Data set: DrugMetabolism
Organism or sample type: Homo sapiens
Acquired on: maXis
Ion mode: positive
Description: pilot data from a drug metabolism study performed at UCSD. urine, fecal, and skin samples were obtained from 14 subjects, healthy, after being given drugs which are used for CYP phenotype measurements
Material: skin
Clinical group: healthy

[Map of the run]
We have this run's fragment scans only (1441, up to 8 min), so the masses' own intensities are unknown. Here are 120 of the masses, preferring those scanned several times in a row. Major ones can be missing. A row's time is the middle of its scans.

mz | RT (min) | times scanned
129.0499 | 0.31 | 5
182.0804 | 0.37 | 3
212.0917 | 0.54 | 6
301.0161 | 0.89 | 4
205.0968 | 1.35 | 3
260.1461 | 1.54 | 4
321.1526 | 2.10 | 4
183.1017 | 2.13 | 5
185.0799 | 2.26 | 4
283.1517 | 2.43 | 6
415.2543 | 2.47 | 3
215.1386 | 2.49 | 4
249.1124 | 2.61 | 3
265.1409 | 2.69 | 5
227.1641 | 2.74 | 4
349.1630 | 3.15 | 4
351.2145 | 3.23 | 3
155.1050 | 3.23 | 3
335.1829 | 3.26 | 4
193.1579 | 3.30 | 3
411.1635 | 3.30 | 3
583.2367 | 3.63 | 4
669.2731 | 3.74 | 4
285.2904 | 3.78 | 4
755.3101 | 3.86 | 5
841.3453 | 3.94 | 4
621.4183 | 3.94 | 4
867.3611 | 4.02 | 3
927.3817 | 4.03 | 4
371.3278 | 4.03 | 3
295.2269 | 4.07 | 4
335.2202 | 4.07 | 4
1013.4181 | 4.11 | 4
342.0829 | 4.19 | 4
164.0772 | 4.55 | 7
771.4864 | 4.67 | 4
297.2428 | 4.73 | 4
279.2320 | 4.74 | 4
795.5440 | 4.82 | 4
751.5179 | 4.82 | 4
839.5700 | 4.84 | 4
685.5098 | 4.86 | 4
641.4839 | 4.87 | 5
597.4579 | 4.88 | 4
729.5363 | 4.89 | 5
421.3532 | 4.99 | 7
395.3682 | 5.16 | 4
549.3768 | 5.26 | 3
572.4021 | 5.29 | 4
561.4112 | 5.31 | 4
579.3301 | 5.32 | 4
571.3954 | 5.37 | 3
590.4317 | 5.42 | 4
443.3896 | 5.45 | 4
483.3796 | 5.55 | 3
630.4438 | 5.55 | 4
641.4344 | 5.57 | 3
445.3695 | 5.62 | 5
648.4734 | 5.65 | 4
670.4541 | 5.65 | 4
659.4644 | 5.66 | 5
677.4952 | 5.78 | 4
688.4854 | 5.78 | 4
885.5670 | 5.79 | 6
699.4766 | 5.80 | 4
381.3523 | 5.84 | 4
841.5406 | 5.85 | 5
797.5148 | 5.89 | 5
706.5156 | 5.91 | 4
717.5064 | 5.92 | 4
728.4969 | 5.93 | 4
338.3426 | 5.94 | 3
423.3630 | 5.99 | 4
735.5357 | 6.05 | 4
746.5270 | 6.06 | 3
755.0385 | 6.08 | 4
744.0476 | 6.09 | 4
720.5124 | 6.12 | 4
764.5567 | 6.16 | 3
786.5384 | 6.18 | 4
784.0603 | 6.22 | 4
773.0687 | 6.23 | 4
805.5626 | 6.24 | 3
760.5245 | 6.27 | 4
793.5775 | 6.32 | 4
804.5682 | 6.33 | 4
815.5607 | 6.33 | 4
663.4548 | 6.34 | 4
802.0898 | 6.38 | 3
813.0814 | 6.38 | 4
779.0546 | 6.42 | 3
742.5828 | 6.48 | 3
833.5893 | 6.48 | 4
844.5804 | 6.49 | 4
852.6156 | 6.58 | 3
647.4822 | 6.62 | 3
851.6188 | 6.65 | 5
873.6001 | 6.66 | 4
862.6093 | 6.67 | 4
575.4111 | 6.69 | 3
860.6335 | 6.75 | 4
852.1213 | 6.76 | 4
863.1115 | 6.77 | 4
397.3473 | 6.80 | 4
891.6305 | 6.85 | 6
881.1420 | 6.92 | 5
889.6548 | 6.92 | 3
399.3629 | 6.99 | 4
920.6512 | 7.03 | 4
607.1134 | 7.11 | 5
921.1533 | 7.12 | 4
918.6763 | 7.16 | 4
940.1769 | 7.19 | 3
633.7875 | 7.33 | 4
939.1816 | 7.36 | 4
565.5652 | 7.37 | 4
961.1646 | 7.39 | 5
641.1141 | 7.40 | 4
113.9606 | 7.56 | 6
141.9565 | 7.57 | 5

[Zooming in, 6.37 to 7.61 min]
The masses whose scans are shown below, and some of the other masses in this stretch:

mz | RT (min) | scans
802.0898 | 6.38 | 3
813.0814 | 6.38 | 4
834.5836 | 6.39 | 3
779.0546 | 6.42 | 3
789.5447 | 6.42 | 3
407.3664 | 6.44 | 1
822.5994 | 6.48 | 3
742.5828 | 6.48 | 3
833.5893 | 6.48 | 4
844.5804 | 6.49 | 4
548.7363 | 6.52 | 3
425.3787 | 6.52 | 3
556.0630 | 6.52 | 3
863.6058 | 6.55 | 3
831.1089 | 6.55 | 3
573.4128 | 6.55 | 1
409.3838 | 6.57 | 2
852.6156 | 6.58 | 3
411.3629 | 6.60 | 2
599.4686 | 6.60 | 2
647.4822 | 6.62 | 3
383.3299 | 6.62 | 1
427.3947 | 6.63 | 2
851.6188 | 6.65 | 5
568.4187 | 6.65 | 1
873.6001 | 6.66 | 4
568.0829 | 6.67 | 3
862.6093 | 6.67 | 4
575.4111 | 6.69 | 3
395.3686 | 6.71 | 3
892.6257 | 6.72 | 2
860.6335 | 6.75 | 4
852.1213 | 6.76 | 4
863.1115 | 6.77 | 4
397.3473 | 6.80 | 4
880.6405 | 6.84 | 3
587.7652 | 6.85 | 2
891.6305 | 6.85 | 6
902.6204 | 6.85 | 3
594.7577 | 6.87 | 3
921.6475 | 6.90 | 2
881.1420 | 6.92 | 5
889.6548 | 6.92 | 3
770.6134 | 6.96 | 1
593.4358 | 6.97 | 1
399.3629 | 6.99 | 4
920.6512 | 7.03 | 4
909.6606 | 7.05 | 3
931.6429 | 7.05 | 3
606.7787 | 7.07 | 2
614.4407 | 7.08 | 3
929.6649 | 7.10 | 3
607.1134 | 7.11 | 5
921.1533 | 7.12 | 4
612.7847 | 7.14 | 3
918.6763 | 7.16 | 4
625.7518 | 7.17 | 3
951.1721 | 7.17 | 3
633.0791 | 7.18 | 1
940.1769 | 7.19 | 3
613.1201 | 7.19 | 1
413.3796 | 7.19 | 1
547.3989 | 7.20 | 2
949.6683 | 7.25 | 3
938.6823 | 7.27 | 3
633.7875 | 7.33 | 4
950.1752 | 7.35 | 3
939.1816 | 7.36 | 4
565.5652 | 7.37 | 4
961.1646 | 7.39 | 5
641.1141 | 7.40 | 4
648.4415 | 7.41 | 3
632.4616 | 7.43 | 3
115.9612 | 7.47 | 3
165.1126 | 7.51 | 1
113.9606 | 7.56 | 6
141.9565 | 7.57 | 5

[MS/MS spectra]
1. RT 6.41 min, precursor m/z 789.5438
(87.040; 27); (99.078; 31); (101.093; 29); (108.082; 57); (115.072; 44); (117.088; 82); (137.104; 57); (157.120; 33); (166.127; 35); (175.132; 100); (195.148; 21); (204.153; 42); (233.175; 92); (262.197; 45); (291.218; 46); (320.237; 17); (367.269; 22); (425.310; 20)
Best ion formula, uncertain: C46H78O8P+. This ion alone may not settle the call. Some main peaks are unassigned, so the spectrum may be mixed.

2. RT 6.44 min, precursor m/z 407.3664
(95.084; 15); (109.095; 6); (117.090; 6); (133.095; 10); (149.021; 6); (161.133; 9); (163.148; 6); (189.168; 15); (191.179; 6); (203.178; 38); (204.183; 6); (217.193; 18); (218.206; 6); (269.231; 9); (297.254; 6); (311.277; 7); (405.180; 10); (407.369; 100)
Ion formula C30H47+; adduct and structure open. A better scan would help confirm this.

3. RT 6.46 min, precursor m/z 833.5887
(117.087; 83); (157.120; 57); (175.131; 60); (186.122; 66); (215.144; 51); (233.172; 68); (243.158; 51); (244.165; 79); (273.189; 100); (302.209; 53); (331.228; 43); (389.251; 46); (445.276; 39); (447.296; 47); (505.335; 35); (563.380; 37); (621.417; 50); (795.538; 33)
Best ion formula, uncertain: C48H83NO8P+. What was isolated is the M+1 isotope of that ion. Estimated probability 0.58.

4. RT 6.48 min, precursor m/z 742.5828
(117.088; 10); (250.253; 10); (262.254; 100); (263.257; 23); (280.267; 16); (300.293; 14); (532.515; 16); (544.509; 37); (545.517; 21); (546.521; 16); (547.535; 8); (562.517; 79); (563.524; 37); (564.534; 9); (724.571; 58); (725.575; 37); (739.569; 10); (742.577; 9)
Ion C42H80NO9+, likely [M+H]+ of C42H79NO9; structure open. Estimated probability 0.96. Likely class: Sphingolipids.
Annotated peaks: m/z 742.577 precursor; m/z 724.571 C42H78NO8+ (loss of H2O); m/z 564.534 C36H70NO3+ (loss of C6H10O6); m/z 562.517 C36H68NO3+ (loss of C6H12O6); m/z 546.521 C36H68NO2+ (loss of C6H12O7); m/z 545.517 C33H69O5+ (loss of C9H11NO4); m/z 544.509 C36H66NO2+ (loss of C6H14O7); m/z 262.254 C18H32N+; m/z 250.253 C17H32N+

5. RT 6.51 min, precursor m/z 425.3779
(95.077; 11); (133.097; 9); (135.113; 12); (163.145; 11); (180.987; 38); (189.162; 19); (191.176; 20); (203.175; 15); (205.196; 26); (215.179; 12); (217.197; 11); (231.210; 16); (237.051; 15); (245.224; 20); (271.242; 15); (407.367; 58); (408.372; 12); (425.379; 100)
Ion formula C30H49O+; adduct and structure open.

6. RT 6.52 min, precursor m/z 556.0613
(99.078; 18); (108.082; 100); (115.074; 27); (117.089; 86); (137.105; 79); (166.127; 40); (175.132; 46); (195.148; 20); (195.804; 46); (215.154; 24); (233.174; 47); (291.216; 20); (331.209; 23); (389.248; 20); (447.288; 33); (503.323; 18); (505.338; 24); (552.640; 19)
Small ions: 108.082 C7H10N+. No confident formula. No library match.

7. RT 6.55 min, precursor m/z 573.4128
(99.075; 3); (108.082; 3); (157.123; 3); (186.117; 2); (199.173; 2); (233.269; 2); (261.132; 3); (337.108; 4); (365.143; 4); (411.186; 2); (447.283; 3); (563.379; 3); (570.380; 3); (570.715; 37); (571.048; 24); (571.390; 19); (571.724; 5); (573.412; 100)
Small ions: 157.123 C9H17O2+, 108.082 C7H10N+. No confident formula. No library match.

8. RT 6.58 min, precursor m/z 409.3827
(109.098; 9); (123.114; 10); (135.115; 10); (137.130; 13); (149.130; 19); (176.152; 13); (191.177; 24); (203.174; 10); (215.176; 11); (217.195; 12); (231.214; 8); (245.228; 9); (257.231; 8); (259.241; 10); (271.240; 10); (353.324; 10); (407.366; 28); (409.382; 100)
Ion formula C30H49+; adduct and structure open.

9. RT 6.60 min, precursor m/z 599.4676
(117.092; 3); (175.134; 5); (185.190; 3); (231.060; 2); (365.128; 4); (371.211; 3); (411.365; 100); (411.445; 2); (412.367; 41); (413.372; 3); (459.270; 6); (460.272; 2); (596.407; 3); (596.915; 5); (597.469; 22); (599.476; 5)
Ion C38H63O5+, likely [M+H]+ of C38H62O5; structure open. Estimated probability 0.75.
Chance of each structure for C38H62O5 [M+H]+: CCC(CCC(C)C1CCC2C3C(=O)C=C4CC(OC(=O)CCCCCCCC(=O)O)CCC4(C)C3CCC12C)C(C)C (in silico), p=18%; other, p=82%
Annotated peaks: m/z 411.365 C29H47O+ (loss of C9H16O4); m/z 175.134 C9H19O3+

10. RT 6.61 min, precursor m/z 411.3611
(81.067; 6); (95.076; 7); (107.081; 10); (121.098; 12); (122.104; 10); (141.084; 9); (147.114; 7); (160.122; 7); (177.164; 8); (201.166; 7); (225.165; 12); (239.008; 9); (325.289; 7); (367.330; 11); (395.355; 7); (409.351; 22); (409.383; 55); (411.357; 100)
Best ion formula, uncertain: C29H47O+. A better scan would help confirm this.

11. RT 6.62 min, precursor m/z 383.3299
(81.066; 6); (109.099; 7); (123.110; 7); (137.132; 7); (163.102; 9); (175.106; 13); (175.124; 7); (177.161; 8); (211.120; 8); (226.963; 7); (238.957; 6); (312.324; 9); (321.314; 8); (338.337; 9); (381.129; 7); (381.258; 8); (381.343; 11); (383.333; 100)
Best ion formula, uncertain: C27H43O+. A better scan would help confirm this.

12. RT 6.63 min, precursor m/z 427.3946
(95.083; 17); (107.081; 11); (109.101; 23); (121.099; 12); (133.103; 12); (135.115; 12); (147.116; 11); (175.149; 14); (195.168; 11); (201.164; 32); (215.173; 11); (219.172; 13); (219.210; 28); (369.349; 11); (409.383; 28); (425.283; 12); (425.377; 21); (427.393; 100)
Ion formula C30H51O+; adduct and structure open.

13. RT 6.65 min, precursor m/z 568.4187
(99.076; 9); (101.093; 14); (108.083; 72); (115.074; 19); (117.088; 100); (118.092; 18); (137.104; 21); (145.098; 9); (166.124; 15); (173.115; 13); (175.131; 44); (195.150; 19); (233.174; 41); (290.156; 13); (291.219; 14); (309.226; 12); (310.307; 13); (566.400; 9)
Small ions: 166.124 C10H16NO+. No confident formula. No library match.

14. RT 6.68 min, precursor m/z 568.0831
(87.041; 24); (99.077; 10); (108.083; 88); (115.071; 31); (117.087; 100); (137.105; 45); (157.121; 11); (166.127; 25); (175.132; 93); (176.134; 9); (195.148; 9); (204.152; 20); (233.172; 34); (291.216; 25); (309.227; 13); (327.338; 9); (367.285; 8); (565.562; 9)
Best formula C23H19BrFN9O3 as [M+H]+; not identified further.
Annotated peaks: m/z 108.083 C4H11FNO+

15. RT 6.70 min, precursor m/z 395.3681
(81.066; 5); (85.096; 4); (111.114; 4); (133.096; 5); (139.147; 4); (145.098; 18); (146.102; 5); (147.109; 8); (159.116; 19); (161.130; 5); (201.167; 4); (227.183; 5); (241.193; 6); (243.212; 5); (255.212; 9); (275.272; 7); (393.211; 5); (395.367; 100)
Best ion formula, uncertain: C29H47+. A better scan would help confirm this.

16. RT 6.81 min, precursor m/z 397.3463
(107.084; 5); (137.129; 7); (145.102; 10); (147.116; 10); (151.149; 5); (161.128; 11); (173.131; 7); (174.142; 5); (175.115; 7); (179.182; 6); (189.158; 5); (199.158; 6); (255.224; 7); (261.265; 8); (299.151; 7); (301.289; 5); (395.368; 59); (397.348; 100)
Ion formula C28H45O+; adduct and structure open. A better scan would help confirm this.

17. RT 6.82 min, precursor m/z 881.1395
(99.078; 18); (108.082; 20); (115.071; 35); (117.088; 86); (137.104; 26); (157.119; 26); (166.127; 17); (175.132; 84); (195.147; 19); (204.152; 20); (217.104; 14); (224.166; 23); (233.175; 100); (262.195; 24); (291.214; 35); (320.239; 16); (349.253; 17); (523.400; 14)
Small ions: 108.082 C7H10N+. No confident formula. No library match.

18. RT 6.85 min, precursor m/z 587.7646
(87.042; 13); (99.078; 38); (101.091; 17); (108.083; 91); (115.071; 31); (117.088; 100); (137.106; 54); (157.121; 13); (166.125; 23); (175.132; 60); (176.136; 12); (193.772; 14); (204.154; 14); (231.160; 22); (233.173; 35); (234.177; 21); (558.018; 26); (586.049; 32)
Small ions: 87.042 C4H7O2+. No confident formula. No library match.

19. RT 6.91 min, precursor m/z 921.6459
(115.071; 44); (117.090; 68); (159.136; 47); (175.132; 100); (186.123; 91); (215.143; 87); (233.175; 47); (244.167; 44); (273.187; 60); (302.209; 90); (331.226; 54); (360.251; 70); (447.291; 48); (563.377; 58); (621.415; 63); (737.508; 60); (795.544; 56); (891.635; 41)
Losses from the precursor: CH2O to 891.635. No confident formula. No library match.

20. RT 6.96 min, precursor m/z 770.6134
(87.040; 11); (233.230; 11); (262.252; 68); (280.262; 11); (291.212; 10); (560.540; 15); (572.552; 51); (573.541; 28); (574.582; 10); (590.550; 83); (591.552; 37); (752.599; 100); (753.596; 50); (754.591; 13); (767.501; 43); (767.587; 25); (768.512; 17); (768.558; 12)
Ion C44H84NO9+, likely [M+H]+ of C44H83NO9; structure open. Estimated probability 0.82.
Annotated peaks: m/z 752.599 C44H82NO8+ (loss of H2O); m/z 590.550 C38H72NO3+ (loss of C6H12O6); m/z 560.540 C37H70NO2+; m/z 280.262 C18H34NO+; m/z 262.252 C18H32N+

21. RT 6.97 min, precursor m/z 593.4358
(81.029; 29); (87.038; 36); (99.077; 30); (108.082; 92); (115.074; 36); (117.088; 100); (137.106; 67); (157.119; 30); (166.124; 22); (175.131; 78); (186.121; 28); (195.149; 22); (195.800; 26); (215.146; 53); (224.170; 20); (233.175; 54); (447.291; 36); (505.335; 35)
Small ions: 108.082 C7H10N+. No confident formula. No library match.

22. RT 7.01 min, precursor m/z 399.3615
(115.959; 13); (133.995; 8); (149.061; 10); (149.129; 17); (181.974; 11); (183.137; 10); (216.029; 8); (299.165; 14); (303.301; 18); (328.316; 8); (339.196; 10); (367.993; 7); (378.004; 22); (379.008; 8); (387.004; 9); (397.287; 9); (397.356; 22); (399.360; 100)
Best ion formula, uncertain: C28H47O+. A better scan would help confirm this.

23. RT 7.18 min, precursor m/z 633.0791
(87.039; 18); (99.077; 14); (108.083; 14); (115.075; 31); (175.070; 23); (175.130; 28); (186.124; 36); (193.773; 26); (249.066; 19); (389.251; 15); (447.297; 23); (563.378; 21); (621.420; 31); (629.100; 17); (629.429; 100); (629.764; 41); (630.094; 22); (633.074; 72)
No confident formula. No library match.

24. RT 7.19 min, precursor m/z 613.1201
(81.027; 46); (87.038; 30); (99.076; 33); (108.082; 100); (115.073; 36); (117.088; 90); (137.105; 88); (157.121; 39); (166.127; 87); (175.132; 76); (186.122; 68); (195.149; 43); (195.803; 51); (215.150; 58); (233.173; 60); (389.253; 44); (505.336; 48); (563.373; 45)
Likely siloxane background ion. A better scan would help confirm this. Estimated probability 0.93.

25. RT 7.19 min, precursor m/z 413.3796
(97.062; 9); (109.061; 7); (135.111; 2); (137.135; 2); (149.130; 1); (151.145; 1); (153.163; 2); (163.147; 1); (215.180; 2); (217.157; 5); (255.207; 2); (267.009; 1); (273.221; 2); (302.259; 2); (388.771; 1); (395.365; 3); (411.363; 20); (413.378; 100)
Best ion formula, uncertain: C29H49O+.

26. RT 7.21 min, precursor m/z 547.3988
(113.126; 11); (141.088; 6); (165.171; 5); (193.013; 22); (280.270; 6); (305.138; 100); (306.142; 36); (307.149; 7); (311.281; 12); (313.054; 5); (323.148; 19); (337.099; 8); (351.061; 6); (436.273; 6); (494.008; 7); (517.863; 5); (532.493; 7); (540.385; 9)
Tentatively Tris(2-ethylhexyl)trimellitate, CCCCC(CC)COC(=O)c1ccc(C(=O)OCC(CC)CCCC)c(C(=O)OCC(CC)CCCC)c1 or a related isomer (C33H54O6, [M+H]+). Estimated probability 0.58. Likely class: Benzene and substituted derivatives.
Chance of each structure for C33H54O6 [M+H]+: Tris(2-ethylhexyl)trimellitate, CCCCC(CC)COC(=O)c1ccc(C(=O)OCC(CC)CCCC)c(C(=O)OCC(CC)CCCC)c1, p=42%; trioctyl benzene-1,2,4-tricarboxylate, CCCCCCCCOC(=O)c1ccc(C(=O)OCCCCCCCC)c(C(=O)OCCCCCCCC)c1, p=21%; CCCCCC(C)COC(=O)c1ccc(C(=O)OCCC(C)CCCC)c(C(=O)OCCCCC(C)CC)c1, p=5%; trioctan-2-yl benzene-1,2,4-tricarboxylate, CCCCCCC(C)OC(=O)c1ccc(C(=O)OC(C)CCCCCC)c(C(=O)OC(C)CCCCCC)c1, p=3%; other, p=29%
Annotated peaks: m/z 323.148 C17H23O6+; m/z 307.149 C17H23O5+; m/z 305.138 C17H21O5+; m/z 193.013 C9H5O5+

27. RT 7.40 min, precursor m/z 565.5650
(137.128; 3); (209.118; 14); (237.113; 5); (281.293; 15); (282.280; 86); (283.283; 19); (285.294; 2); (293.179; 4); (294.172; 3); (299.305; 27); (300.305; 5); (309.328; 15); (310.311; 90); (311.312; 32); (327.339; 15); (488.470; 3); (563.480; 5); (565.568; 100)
[M+H]+ of C36H72N2O2; probably N-[2-(hexadecanoylamino)ethyl]octadecanamide, CCCCCCCCCCCCCCCCCC(=O)NCCNC(=O)CCCCCCCCCCCCCCC or a near isomer. Estimated probability 0.72.
Annotated peaks: m/z 565.568 precursor; m/z 327.339 C20H43N2O+; m/z 310.311 C20H40NO+; m/z 309.328 C20H41N2+; m/z 299.305 C18H39N2O+; m/z 282.280 C18H36NO+; m/z 281.293 C18H37N2+

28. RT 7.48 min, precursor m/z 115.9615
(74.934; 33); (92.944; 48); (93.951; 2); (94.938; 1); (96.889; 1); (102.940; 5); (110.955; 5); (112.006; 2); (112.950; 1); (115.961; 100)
Likely inorganic or metal-containing ion. Estimated probability 0.80.

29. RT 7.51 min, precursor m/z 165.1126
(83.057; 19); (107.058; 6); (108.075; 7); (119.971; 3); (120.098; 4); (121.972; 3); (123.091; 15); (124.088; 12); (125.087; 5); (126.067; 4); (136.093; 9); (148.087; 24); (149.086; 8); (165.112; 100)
Ion formula C8H13N4+; adduct and structure open. A better scan would help confirm this.

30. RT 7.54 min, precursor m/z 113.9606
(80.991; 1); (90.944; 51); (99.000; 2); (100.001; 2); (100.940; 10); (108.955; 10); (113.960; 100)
Likely inorganic or metal-containing ion. Estimated probability 0.80.

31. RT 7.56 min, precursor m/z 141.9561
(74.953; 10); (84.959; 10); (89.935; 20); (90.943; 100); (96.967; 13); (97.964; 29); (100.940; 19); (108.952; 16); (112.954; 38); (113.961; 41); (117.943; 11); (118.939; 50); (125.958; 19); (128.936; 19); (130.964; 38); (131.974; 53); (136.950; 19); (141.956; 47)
Likely inorganic or metal-containing ion. Estimated probability 0.80.

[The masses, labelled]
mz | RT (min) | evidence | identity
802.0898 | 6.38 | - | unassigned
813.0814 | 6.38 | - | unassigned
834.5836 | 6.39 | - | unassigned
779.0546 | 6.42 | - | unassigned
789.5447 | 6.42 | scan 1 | tentatively C46H78O8P+ (the spectrum may be mixed)
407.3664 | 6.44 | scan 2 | probably C30H47+
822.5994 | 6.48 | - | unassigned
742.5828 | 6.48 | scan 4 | probably C42H79NO9 [M+H]+
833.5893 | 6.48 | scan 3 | perhaps an isotope peak of C48H83NO8P+
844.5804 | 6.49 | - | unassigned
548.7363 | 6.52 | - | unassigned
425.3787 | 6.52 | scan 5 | probably C30H49O+
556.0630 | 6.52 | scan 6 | unassigned
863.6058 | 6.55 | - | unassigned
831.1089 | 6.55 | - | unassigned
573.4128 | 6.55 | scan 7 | unassigned
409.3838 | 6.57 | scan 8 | probably C30H49+
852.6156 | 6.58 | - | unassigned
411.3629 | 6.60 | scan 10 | tentatively C29H47O+
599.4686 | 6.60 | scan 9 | probably C38H62O5 [M+H]+
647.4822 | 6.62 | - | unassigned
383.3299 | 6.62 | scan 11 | tentatively C27H43O+
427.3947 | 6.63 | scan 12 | probably C30H51O+
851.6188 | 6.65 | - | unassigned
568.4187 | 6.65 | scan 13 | unassigned
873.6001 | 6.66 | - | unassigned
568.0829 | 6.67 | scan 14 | probably C23H19BrFN9O3 [M+H]+
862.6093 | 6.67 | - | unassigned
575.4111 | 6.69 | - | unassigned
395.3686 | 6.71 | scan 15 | tentatively C29H47+
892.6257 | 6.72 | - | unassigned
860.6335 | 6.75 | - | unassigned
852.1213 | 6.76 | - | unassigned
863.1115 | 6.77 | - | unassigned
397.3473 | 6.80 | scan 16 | probably C28H45O+
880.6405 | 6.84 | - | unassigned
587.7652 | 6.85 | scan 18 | unassigned
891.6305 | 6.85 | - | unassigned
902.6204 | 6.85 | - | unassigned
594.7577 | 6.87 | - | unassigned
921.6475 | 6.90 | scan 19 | unassigned
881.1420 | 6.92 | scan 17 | unassigned
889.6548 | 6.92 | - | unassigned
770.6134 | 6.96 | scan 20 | probably C44H83NO9 [M+H]+
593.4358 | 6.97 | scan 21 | unassigned
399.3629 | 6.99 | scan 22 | tentatively C28H47O+
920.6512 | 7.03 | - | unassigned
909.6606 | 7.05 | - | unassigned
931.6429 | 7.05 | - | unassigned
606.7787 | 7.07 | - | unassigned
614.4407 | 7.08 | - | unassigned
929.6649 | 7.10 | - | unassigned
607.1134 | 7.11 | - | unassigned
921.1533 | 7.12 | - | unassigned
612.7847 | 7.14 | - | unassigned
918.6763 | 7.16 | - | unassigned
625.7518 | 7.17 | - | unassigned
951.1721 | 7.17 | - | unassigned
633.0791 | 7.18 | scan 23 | unassigned
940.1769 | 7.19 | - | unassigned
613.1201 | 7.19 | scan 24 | probably a siloxane background ion
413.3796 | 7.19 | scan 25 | tentatively C29H49O+
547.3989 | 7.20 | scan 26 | tentatively Tris(2-ethylhexyl)trimellitate or an isomer, C33H54O6 [M+H]+, usually a lab contaminant
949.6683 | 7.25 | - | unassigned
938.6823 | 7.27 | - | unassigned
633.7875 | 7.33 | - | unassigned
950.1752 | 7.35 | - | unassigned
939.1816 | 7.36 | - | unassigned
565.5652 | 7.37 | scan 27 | likely N-[2-(hexadecanoylamino)ethyl]octadecanamide or an isomer, C36H72N2O2 [M+H]+, usually a lab contaminant
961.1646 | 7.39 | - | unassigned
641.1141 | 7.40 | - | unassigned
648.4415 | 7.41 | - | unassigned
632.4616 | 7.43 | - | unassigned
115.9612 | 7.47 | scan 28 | probably an inorganic or metal-containing ion
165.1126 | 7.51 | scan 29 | probably C8H13N4+
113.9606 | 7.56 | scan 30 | probably an inorganic or metal-containing ion
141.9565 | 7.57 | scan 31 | probably an inorganic or metal-containing ion